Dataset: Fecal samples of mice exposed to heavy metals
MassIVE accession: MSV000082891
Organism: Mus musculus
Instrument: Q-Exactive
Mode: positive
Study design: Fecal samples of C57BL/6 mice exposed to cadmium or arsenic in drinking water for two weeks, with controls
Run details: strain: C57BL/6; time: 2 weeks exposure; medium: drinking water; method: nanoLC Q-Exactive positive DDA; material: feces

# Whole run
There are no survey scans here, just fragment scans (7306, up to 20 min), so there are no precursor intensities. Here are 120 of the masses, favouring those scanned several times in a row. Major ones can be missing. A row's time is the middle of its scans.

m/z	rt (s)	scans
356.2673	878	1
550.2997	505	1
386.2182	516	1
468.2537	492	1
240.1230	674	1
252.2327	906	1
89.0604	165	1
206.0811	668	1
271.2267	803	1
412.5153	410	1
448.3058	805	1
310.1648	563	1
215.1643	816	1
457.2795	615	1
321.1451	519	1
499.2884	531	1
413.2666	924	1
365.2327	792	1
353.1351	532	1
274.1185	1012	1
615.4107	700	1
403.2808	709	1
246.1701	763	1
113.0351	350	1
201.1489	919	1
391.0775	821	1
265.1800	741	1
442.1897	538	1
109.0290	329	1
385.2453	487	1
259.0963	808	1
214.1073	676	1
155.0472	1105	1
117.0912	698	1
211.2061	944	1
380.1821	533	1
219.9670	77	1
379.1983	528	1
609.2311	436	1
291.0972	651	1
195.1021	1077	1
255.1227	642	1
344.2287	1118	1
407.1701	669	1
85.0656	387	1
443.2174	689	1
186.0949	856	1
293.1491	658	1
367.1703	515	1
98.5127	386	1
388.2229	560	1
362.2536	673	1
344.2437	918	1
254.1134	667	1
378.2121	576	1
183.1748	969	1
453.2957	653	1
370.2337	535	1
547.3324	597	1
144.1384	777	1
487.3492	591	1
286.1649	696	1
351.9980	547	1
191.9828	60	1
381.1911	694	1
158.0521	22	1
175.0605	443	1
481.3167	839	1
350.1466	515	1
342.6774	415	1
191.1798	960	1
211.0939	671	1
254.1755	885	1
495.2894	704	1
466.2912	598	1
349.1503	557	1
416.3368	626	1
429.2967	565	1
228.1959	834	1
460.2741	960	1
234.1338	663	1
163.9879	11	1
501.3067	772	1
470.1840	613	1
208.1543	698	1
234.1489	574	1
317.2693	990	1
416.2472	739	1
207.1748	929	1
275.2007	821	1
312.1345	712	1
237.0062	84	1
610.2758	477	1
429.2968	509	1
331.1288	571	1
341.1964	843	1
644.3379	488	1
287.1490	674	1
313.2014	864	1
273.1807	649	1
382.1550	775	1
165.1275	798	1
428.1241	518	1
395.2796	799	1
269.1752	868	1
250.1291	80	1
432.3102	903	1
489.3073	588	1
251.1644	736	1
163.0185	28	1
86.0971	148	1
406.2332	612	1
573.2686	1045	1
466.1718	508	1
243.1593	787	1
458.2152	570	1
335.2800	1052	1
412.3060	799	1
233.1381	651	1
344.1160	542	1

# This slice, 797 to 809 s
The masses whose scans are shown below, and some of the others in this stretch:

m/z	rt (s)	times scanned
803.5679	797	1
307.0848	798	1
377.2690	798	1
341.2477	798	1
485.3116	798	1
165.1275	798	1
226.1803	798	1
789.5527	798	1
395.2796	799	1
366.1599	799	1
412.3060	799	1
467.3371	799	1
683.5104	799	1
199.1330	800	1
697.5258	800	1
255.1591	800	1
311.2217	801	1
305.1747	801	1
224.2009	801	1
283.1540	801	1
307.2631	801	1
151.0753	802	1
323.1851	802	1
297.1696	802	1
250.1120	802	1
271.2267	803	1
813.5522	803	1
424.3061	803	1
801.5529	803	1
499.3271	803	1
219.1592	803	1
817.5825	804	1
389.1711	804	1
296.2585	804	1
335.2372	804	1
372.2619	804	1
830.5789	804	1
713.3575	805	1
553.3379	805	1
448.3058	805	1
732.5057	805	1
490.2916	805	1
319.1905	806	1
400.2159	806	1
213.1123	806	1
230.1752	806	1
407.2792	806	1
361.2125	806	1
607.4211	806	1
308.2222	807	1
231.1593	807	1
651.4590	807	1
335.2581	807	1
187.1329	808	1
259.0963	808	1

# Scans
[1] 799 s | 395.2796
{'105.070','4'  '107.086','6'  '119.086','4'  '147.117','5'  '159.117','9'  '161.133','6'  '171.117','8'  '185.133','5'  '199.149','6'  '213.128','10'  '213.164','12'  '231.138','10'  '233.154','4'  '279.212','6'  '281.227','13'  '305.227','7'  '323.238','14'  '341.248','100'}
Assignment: [M+H]+ of C23H38O5; probably Norcholic acid, CC(CC(=O)O)C1CCC2C3C(O)CC4CC(O)CCC4(C)C3CC(O)C12C or a near isomer. Likely class: Steroids and steroid derivatives.
Fragment ions: m/z 105.070 C8H9+; m/z 107.086 C8H11+; m/z 119.086 C9H11+; m/z 147.117 C11H15+; m/z 159.117 C12H15+; m/z 161.133 C12H17+; m/z 171.117 C13H15+; m/z 185.133 C14H17+; m/z 199.149 C15H19+; m/z 213.128 C15H17O+; m/z 213.164 C16H21+; m/z 233.154 C15H21O2+; m/z 279.212 C21H27+; m/z 281.227 C21H29+; m/z 305.227 C23H29+; m/z 323.238 C23H31O+; m/z 341.248 C23H33O2+
Ranked candidates for C23H38O5 [M+H]+: Norcholic acid, CC(CC(=O)O)C1CCC2C3C(O)CC4CC(O)CCC4(C)C3CC(O)C12C (11%); Noravicholic acid, CC(CC(=O)O)C1C(O)CC2C3C(O)CC4CC(O)CCC4(C)C3CCC21C (8%); something else (81%)

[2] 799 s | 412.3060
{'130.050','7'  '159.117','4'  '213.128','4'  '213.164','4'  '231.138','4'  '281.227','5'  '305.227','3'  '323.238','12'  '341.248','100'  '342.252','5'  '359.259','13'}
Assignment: Elutes with scan 1, and the two masses fit one molecule, C23H38O5, as [M+H]+ there and [M+NH4]+ here. [M+NH4]+ of C23H38O5; best candidate, uncertain: Norcholic acid, CC(CC(=O)O)C1CCC2C3C(O)CC4CC(O)CCC4(C)C3CC(O)C12C. Likely class: Steroids and steroid derivatives.
Fragment ions: m/z 213.128 C15H17O+; m/z 281.227 C21H29+; m/z 323.238 C23H31O+; m/z 341.248 C23H33O2+; m/z 359.259 C23H35O3+
Ranked candidates for C23H38O5 [M+NH4]+: Norcholic acid, CC(CC(=O)O)C1CCC2C3C(O)CC4CC(O)CCC4(C)C3CC(O)C12C (53%); CC(CCC(=O)O)C1CCC2C1C(O)CC1C2C(O)CC2CC(O)CCC21C (8%); CC(CCC(=O)O)C1CCC2C3C(O)CC4CC(O)CCC4C3CC(O)C12C (5%); Noravicholic acid, CC(CC(=O)O)C1C(O)CC2C3C(O)CC4CC(O)CCC4(C)C3CCC21C (4%); CC(CCC(=O)O)C1C(O)CC2C1CCC1C2C(O)CC2CC(O)CCC21C (4%); something else (26%)

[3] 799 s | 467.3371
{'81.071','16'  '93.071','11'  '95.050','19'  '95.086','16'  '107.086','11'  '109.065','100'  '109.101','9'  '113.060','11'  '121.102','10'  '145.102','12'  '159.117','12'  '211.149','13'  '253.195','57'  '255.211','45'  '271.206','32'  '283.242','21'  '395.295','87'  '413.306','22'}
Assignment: Ion C27H47O6+, likely [M+H]+ of C27H46O6; structure open. Likely class: Steroids and steroid derivatives.
Fragment ions: m/z 81.071 C6H9+; m/z 93.071 C7H9+; m/z 95.050 C6H7O+; m/z 95.086 C7H11+; m/z 107.086 C8H11+; m/z 109.065 C7H9O+; m/z 109.101 C8H13+; m/z 113.060 C6H9O2+; m/z 121.102 C9H13+; m/z 145.102 C11H13+; m/z 159.117 C12H15+; m/z 211.149 C16H19+; m/z 253.195 C19H25+; m/z 255.211 C19H27+; m/z 395.295 C27H39O2+; m/z 413.306 C27H41O3+
Ranked candidates for C27H46O6 [M+H]+: CC(CCC(O)C(C)C1C(O)CC2C3C(O)CC4CC(O)CCC4(C)C3CCC21C)C(=O)O (18%); CC(CCC(O)C(C)C1CCC2C3C(O)CC4CC(O)CCC4(C)C3CC(O)C12C)C(=O)O (13%); CC(CCC(O)C(C)C1CC(O)C2C3C(O)CC4CC(O)CCC4(C)C3CCC12C)C(=O)O (5%); something else (64%)

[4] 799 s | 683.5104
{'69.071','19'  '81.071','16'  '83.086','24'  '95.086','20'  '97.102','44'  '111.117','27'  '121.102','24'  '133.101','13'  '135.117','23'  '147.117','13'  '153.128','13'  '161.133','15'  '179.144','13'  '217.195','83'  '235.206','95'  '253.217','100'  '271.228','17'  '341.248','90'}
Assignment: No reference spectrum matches. Ranked ion formulas (unconfirmed): C39H71O9+ 0.71. The first would be C39H70O9 as [M+H]+. If C39H71O9+: fragments: 341.248 C23H33O2+, 271.228 C16H31O3+, 253.217 C16H29O2+, 235.206 C16H27O+, 217.195 C16H25+, 179.144 C12H19O+, 161.133 C12H17+, 153.128 C10H17O+, 147.117 C11H15+, 135.117 C10H15+, 133.101 C10H13+, 121.102 C9H13+, 111.117 C8H15+, 97.102 C7H13+, 95.086 C7H11+, 83.086 C6H11+, 81.071 C6H9+, 69.071 C5H9+.

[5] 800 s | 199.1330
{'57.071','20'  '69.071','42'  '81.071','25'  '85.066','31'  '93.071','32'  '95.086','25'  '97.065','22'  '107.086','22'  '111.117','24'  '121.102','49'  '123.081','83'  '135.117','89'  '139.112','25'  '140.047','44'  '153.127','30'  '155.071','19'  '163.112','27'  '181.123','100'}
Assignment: Ion C11H19O3+, likely [M+H]+ of C11H18O3; structure open.
Fragment ions: m/z 57.071 C4H9+; m/z 69.071 C5H9+; m/z 81.071 C6H9+; m/z 85.066 C5H9O+; m/z 93.071 C7H9+; m/z 95.086 C7H11+; m/z 97.065 C6H9O+; m/z 107.086 C8H11+; m/z 111.117 C8H15+; m/z 121.102 C9H13+; m/z 123.081 C8H11O+; m/z 135.117 C10H15+; m/z 139.112 C9H15O+; m/z 153.127 C10H17O+; m/z 155.071 C8H11O3+; m/z 163.112 C11H15O+; m/z 181.123 C11H17O2+

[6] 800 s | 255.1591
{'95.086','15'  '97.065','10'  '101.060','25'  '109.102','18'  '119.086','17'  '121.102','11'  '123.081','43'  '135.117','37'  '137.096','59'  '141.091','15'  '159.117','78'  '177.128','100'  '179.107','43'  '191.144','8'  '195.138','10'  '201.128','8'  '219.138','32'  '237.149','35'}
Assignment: Level 3: related to the [M+H]+ ion of 7-methylidene-10-oxo-4-propan-2-ylundec-5-enoic acid, C=C(C=CC(CCC(=O)O)C(C)C)CCC(C)=O, with +O -CH2 (+1.9793 Da). That gives C14H22O4 ([M+H]+). The scaffold is a hypothesis.
Fragment ions: m/z 95.086 C7H11+; m/z 97.065 C6H9O+; m/z 101.060 C5H9O2+; m/z 109.102 C8H13+; m/z 119.086 C9H11+; m/z 121.102 C9H13+; m/z 123.081 C8H11O+; m/z 135.117 C10H15+; m/z 137.096 C9H13O+; m/z 141.091 C8H13O2+; m/z 159.117 C12H15+; m/z 177.128 C12H17O+; m/z 179.107 C11H15O2+; m/z 191.144 C13H19O+; m/z 195.138 C12H19O2+; m/z 201.128 C14H17O+; m/z 219.138 C14H19O2+; m/z 237.149 C14H21O3+

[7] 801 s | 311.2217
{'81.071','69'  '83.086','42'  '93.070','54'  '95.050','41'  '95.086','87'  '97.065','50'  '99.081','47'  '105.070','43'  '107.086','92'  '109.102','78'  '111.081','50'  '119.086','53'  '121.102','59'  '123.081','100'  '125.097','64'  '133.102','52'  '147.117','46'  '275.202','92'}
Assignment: Composition C18H31O4+; not identified further.
Fragment ions: m/z 81.071 C6H9+; m/z 83.086 C6H11+; m/z 93.070 C7H9+; m/z 95.050 C6H7O+; m/z 95.086 C7H11+; m/z 97.065 C6H9O+; m/z 99.081 C6H11O+; m/z 105.070 C8H9+; m/z 107.086 C8H11+; m/z 109.102 C8H13+; m/z 111.081 C7H11O+; m/z 119.086 C9H11+; m/z 121.102 C9H13+; m/z 123.081 C8H11O+; m/z 125.097 C8H13O+; m/z 133.102 C10H13+; m/z 147.117 C11H15+; m/z 275.202 C18H27O2+

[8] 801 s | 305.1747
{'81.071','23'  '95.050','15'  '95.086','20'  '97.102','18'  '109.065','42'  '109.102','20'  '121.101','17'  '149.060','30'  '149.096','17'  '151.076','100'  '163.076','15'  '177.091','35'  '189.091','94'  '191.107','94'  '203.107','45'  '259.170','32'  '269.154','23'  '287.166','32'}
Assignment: Composition C18H25O4+; not identified further.
Fragment ions: m/z 81.071 C6H9+; m/z 95.050 C6H7O+; m/z 95.086 C7H11+; m/z 97.102 C7H13+; m/z 109.065 C7H9O+; m/z 109.102 C8H13+; m/z 121.101 C9H13+; m/z 149.060 C9H9O2+; m/z 149.096 C10H13O+; m/z 151.076 C9H11O2+; m/z 163.076 C10H11O2+; m/z 177.091 C11H13O2+; m/z 189.091 C12H13O2+; m/z 191.107 C12H15O2+; m/z 203.107 C13H15O2+; m/z 259.170 C17H23O2+; m/z 269.154 C18H21O2+; m/z 287.166 C18H23O3+

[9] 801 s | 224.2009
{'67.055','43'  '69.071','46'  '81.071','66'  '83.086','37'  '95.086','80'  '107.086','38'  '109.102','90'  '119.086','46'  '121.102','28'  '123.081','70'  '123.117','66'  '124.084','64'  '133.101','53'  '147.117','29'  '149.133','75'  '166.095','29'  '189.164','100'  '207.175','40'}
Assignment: Composition C14H26NO+; not identified further.
Fragment ions: m/z 67.055 C5H7+; m/z 69.071 C5H9+; m/z 81.071 C6H9+; m/z 83.086 C6H11+; m/z 95.086 C7H11+; m/z 107.086 C8H11+; m/z 109.102 C8H13+; m/z 119.086 C9H11+; m/z 121.102 C9H13+; m/z 123.081 C8H11O+; m/z 123.117 C9H15+; m/z 147.117 C11H15+; m/z 149.133 C11H17+; m/z 189.164 C14H21+; m/z 207.175 C14H23O+

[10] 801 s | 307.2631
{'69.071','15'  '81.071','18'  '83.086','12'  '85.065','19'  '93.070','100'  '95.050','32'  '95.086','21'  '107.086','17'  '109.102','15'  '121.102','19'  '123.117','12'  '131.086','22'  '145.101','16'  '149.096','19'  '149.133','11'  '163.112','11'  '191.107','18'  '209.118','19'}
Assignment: Composition C20H35O2+; not identified further.
Fragment ions: m/z 69.071 C5H9+; m/z 81.071 C6H9+; m/z 83.086 C6H11+; m/z 85.065 C5H9O+; m/z 93.070 C7H9+; m/z 95.050 C6H7O+; m/z 95.086 C7H11+; m/z 107.086 C8H11+; m/z 109.102 C8H13+; m/z 121.102 C9H13+; m/z 123.117 C9H15+; m/z 131.086 C10H11+; m/z 145.101 C11H13+; m/z 149.096 C10H13O+; m/z 149.133 C11H17+; m/z 163.112 C11H15O+

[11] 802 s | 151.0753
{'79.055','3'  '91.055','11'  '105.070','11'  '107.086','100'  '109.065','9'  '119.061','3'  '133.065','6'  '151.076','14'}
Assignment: Composition C9H11O2+; not identified further. Likely class: Benzene and substituted derivatives. May be an in-source fragment.
Fragment ions: m/z 91.055 C7H7+; m/z 105.070 C8H9+; m/z 107.086 C8H11+; m/z 109.065 C7H9O+; m/z 133.065 C9H9O+; m/z 151.076 C9H11O2+ (precursor)

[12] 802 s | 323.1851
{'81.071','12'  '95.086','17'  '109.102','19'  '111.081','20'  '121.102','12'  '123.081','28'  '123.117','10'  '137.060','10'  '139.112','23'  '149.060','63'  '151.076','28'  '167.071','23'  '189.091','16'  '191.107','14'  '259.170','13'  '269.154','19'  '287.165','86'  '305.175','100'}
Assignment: Composition C18H27O5+; not identified further.
Fragment ions: m/z 81.071 C6H9+; m/z 95.086 C7H11+; m/z 109.102 C8H13+; m/z 111.081 C7H11O+; m/z 121.102 C9H13+; m/z 123.081 C8H11O+; m/z 123.117 C9H15+; m/z 137.060 C8H9O2+; m/z 139.112 C9H15O+; m/z 149.060 C9H9O2+; m/z 151.076 C9H11O2+; m/z 167.071 C9H11O3+; m/z 189.091 C12H13O2+; m/z 191.107 C12H15O2+; m/z 259.170 C17H23O2+; m/z 269.154 C18H21O2+; m/z 287.165 C18H23O3+; m/z 305.175 C18H25O4+

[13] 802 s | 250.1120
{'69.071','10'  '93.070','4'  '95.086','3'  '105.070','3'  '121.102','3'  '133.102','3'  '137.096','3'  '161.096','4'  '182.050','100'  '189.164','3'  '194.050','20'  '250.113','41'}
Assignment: Ion C11H16N5S+, likely [M+H]+ of C11H15N5S; structure open.
Fragment ions: m/z 69.071 C5H9+; m/z 93.070 C7H9+; m/z 182.050 C6H8N5S+; m/z 194.050 C7H8N5S+; m/z 250.113 C11H16N5S+ (precursor)
Ranked candidates for C11H15N5S [M+H]+: N-(3-methylbut-2-enyl)-2-methylsulfanyl-7H-purin-6-amine, CSc1nc(NCC=C(C)C)c2[nH]cnc2n1 (60%); something else (40%)

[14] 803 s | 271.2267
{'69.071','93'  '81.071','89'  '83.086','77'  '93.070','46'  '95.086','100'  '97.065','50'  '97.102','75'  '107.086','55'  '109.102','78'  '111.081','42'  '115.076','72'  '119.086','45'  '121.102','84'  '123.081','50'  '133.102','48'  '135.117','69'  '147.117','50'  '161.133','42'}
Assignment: Level 3: related to FA 18:2;O, with -C2H2 (-26.0157 Da). Likely C16H30O3, observed as [M+H]+. The scaffold is a hypothesis.
Fragment ions: m/z 69.071 C5H9+; m/z 81.071 C6H9+; m/z 83.086 C6H11+; m/z 93.070 C7H9+; m/z 95.086 C7H11+; m/z 97.065 C6H9O+; m/z 97.102 C7H13+; m/z 107.086 C8H11+; m/z 109.102 C8H13+; m/z 111.081 C7H11O+; m/z 119.086 C9H11+; m/z 121.102 C9H13+; m/z 133.102 C10H13+; m/z 135.117 C10H15+; m/z 147.117 C11H15+

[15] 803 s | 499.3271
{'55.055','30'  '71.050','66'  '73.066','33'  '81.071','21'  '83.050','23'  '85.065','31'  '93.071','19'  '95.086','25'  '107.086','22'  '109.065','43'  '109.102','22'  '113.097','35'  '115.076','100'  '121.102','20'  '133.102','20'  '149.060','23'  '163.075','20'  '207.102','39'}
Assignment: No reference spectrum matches. Ranked ion formulas (unconfirmed): C27H47O8+ 0.67. If C27H47O8+: fragment formulas: 207.102 C12H15O3+, 163.075 C10H11O2+, 149.060 C9H9O2+, 133.102 C10H13+, 121.102 C9H13+, 115.076 C6H11O2+, 113.097 C7H13O+, 109.102 C8H13+, 109.065 C7H9O+, 107.086 C8H11+, 95.086 C7H11+, 93.071 C7H9+, 85.065 C5H9O+, 83.050 C5H7O+, 81.071 C6H9+, 73.066 C4H9O+, 71.050 C4H7O+, 55.055 C4H7+.

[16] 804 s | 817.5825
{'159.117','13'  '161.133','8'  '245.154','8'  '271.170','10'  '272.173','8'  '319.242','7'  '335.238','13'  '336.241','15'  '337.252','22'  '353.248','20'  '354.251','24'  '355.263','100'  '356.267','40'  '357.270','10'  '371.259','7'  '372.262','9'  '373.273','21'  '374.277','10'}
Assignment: Composition C48H81O10+; not identified further. Likely class: Steroids and steroid derivatives.
Fragment ions: m/z 159.117 C12H15+; m/z 161.133 C12H17+; m/z 245.154 C16H21O2+; m/z 271.170 C18H23O2+; m/z 319.242 C24H31+; m/z 335.238 C24H31O+; m/z 353.248 C24H33O2+; m/z 355.263 C24H35O2+; m/z 371.259 C24H35O3+; m/z 373.273 C24H37O3+

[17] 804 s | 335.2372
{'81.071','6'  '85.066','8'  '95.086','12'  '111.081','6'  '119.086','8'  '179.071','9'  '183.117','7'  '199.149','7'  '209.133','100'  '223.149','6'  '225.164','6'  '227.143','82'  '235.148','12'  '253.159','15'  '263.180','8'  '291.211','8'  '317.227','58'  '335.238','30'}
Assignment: Ion formula probably C24H31O+.
Fragment ions: m/z 81.071 C6H9+; m/z 85.066 C5H9O+; m/z 95.086 C7H11+; m/z 111.081 C7H11O+; m/z 119.086 C9H11+; m/z 183.117 C14H15+; m/z 199.149 C15H19+; m/z 209.133 C16H17+; m/z 223.149 C17H19+; m/z 225.164 C17H21+; m/z 227.143 C16H19O+; m/z 235.148 C18H19+; m/z 253.159 C18H21O+; m/z 263.180 C20H23+; m/z 291.211 C22H27+; m/z 317.227 C24H29+; m/z 335.238 C24H31O+ (precursor)

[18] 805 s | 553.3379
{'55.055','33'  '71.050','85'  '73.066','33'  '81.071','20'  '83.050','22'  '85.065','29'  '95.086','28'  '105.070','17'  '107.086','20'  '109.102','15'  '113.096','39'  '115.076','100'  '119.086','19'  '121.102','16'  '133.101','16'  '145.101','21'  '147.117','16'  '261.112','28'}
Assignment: Composition C30H49O9+; not identified further.
Fragment ions: m/z 55.055 C4H7+; m/z 71.050 C4H7O+; m/z 73.066 C4H9O+; m/z 81.071 C6H9+; m/z 83.050 C5H7O+; m/z 85.065 C5H9O+; m/z 95.086 C7H11+; m/z 105.070 C8H9+; m/z 107.086 C8H11+; m/z 109.102 C8H13+; m/z 113.096 C7H13O+; m/z 115.076 C6H11O2+; m/z 119.086 C9H11+; m/z 121.102 C9H13+; m/z 133.101 C10H13+; m/z 145.101 C11H13+; m/z 147.117 C11H15+; m/z 261.112 C15H17O4+

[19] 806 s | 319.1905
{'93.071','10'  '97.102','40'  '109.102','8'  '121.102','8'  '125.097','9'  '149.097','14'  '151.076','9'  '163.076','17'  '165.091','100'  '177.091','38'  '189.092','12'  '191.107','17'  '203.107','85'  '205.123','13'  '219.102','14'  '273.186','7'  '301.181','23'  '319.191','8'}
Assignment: Composition C19H27O4+; not identified further.
Fragment ions: m/z 93.071 C7H9+; m/z 97.102 C7H13+; m/z 109.102 C8H13+; m/z 121.102 C9H13+; m/z 125.097 C8H13O+; m/z 149.097 C10H13O+; m/z 151.076 C9H11O2+; m/z 163.076 C10H11O2+; m/z 165.091 C10H13O2+; m/z 177.091 C11H13O2+; m/z 189.092 C12H13O2+; m/z 191.107 C12H15O2+; m/z 203.107 C13H15O2+; m/z 205.123 C13H17O2+; m/z 219.102 C13H15O3+; m/z 273.186 C18H25O2+; m/z 301.181 C19H25O3+; m/z 319.191 C19H27O4+ (precursor)

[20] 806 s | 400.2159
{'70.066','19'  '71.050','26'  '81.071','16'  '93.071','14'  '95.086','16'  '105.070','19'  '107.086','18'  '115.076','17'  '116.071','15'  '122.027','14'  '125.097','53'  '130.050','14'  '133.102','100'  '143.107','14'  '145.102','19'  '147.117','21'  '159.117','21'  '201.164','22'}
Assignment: Ion formula probably C20H34NO5S+.
Fragment ions: m/z 70.066 C4H8N+; m/z 71.050 C4H7O+; m/z 81.071 C6H9+; m/z 93.071 C7H9+; m/z 95.086 C7H11+; m/z 105.070 C8H9+; m/z 107.086 C8H11+; m/z 115.076 C6H11O2+; m/z 116.071 C5H10NO2+; m/z 122.027 C3H8NO2S+; m/z 125.097 C8H13O+; m/z 130.050 C5H8NO3+; m/z 133.102 C10H13+; m/z 143.107 C8H15O2+; m/z 145.102 C11H13+; m/z 147.117 C11H15+; m/z 159.117 C12H15+; m/z 201.164 C15H21+

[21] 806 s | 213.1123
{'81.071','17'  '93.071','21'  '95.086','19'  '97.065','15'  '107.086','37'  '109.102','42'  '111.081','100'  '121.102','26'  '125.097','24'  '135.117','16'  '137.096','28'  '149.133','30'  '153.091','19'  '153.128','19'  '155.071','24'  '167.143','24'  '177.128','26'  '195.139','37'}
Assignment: Composition C11H17O4+; not identified further.
Fragment ions: m/z 81.071 C6H9+; m/z 93.071 C7H9+; m/z 95.086 C7H11+; m/z 97.065 C6H9O+; m/z 107.086 C8H11+; m/z 109.102 C8H13+; m/z 111.081 C7H11O+; m/z 121.102 C9H13+; m/z 125.097 C8H13O+; m/z 135.117 C10H15+; m/z 137.096 C9H13O+; m/z 153.091 C9H13O2+; m/z 155.071 C8H11O3+

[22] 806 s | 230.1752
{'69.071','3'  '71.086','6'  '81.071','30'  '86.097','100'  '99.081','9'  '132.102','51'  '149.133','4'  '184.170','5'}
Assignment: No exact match. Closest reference: FA 10:1 amide of leucine ([M+H]+ 284.2220), shifted by -54.0470 (-C4H6). Likely C12H23NO3, observed as [M+H]+.
Fragment ions: m/z 69.071 C5H9+; m/z 81.071 C6H9+; m/z 86.097 C5H12N+; m/z 99.081 C6H11O+; m/z 132.102 C6H14NO2+; m/z 184.170 C11H22NO+

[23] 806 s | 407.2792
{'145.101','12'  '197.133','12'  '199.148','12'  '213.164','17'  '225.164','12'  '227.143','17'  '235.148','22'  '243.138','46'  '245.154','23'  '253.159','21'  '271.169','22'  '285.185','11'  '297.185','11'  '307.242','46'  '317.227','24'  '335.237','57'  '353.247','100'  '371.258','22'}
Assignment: Putatively 3-alpha-7-beta-12-keto (C24H38O5, [M+H]+): CC(CCC(=O)O)C1CCC2C3C(O)CC4CC(O)CCC4(C)C3CC(=O)C12C. Belongs to Steroids and steroid derivatives.
Fragment ions: m/z 145.101 C11H13+; m/z 197.133 C15H17+; m/z 199.148 C15H19+; m/z 213.164 C16H21+; m/z 245.154 C16H21O2+; m/z 307.242 C23H31+; m/z 317.227 C24H29+; m/z 335.237 C24H31O+; m/z 353.247 C24H33O2+; m/z 371.258 C24H35O3+

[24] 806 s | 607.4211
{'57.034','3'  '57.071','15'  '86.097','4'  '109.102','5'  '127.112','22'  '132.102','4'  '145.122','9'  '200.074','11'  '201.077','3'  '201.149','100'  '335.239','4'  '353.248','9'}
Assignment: Ion formula probably C35H59O8+.
Fragment ions: m/z 57.071 C4H9+; m/z 109.102 C8H13+; m/z 127.112 C8H15O+; m/z 145.122 C8H17O2+; m/z 201.149 C11H21O3+

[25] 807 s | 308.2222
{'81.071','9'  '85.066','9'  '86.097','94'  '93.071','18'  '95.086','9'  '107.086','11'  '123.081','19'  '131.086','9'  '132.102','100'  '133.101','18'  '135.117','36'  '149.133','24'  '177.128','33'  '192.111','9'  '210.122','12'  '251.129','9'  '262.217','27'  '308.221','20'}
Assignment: Composition C18H30NO3+; not identified further. Likely class: Carboxylic acids and derivatives.
Fragment ions: m/z 81.071 C6H9+; m/z 85.066 C5H9O+; m/z 86.097 C5H12N+; m/z 93.071 C7H9+; m/z 95.086 C7H11+; m/z 107.086 C8H11+; m/z 123.081 C8H11O+; m/z 131.086 C10H11+; m/z 132.102 C6H14NO2+; m/z 133.101 C10H13+; m/z 135.117 C10H15+; m/z 149.133 C11H17+; m/z 177.128 C12H17O+; m/z 262.217 C17H28NO+; m/z 308.221 C18H30NO3+ (precursor)

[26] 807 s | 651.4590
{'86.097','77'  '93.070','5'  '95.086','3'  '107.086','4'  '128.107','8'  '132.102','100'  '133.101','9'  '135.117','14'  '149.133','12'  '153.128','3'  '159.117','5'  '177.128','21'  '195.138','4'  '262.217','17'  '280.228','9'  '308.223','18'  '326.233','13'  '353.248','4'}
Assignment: Composition C36H63N2O8+; not identified further. Likely class: Carboxylic acids and derivatives.
Fragment ions: m/z 86.097 C5H12N+; m/z 93.070 C7H9+; m/z 128.107 C7H14NO+; m/z 132.102 C6H14NO2+; m/z 133.101 C10H13+; m/z 135.117 C10H15+; m/z 149.133 C11H17+; m/z 159.117 C12H15+; m/z 177.128 C12H17O+; m/z 195.138 C12H19O2+; m/z 262.217 C17H28NO+; m/z 280.228 C17H30NO2+; m/z 308.223 C18H30NO3+; m/z 326.233 C18H32NO4+

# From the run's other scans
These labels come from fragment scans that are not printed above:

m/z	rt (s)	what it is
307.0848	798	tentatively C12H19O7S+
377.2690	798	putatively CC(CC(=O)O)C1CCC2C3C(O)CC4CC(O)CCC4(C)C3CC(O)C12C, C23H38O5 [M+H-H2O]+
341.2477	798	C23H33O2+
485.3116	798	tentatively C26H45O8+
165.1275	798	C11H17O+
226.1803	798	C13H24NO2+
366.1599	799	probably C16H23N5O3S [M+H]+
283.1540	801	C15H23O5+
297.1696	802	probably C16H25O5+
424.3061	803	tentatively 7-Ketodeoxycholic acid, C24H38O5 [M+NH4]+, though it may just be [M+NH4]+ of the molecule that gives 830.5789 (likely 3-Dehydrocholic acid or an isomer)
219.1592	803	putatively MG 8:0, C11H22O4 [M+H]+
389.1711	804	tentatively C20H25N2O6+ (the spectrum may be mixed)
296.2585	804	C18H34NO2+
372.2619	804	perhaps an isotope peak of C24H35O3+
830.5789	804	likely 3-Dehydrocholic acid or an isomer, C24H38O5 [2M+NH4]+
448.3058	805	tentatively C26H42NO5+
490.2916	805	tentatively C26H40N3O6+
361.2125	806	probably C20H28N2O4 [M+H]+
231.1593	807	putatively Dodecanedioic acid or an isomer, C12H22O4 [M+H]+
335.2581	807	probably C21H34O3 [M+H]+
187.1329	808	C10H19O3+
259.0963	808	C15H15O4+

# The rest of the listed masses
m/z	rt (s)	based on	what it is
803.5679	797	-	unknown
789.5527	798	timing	probably [2M+H]+ of the molecule that gives 395.2796 (likely Norcholic acid or an isomer)
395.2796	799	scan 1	likely Norcholic acid or an isomer, C23H38O5 [M+H]+
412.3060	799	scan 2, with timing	probably [M+NH4]+ of the molecule that gives 395.2796 (likely Norcholic acid or an isomer)
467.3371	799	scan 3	probably C27H46O6 [M+H]+
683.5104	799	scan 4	unknown
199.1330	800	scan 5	probably C11H18O3 [M+H]+
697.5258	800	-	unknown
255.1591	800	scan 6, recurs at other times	probably C14H22O4 [M+H]+ (perhaps background, or a peak's tail)
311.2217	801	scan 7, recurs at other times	C18H31O4+ (perhaps background, or a peak's tail)
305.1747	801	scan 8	C18H25O4+
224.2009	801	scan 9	C14H26NO+
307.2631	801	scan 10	C20H35O2+
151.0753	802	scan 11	C9H11O2+
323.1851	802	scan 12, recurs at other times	C18H27O5+ (perhaps background, or a peak's tail)
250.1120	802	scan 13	probably C11H15N5S [M+H]+
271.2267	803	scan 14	probably C16H30O3 [M+H]+
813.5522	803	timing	probably [2M+H]+ of the molecule that gives 830.5789 (likely 3-Dehydrocholic acid or an isomer)
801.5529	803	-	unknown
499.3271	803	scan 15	unknown
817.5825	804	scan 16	C48H81O10+
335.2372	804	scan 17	tentatively C24H31O+
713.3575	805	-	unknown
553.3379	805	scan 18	C30H49O9+
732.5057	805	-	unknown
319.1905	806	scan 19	C19H27O4+
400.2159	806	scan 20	tentatively C20H34NO5S+
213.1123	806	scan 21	C11H17O4+
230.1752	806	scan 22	probably C12H23NO3 [M+H]+
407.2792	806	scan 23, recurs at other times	putatively 3-alpha-7-beta-12-keto, C24H38O5 [M+H]+ (perhaps background, or a peak's tail)
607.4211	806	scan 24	tentatively C35H59O8+
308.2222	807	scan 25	C18H30NO3+
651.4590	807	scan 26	C36H63N2O8+

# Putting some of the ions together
- At 799 s, 3 masses probably come from one molecule, likely Norcholic acid or an isomer (C23H38O5): 395.2796 [M+H]+, 412.3060 [M+NH4]+ and 789.5527 [2M+H]+.
- At 804 s, 2 masses probably come from one molecule, likely 3-Dehydrocholic acid or an isomer (C24H38O5): 830.5789 [2M+NH4]+ and 813.5522 [2M+H]+.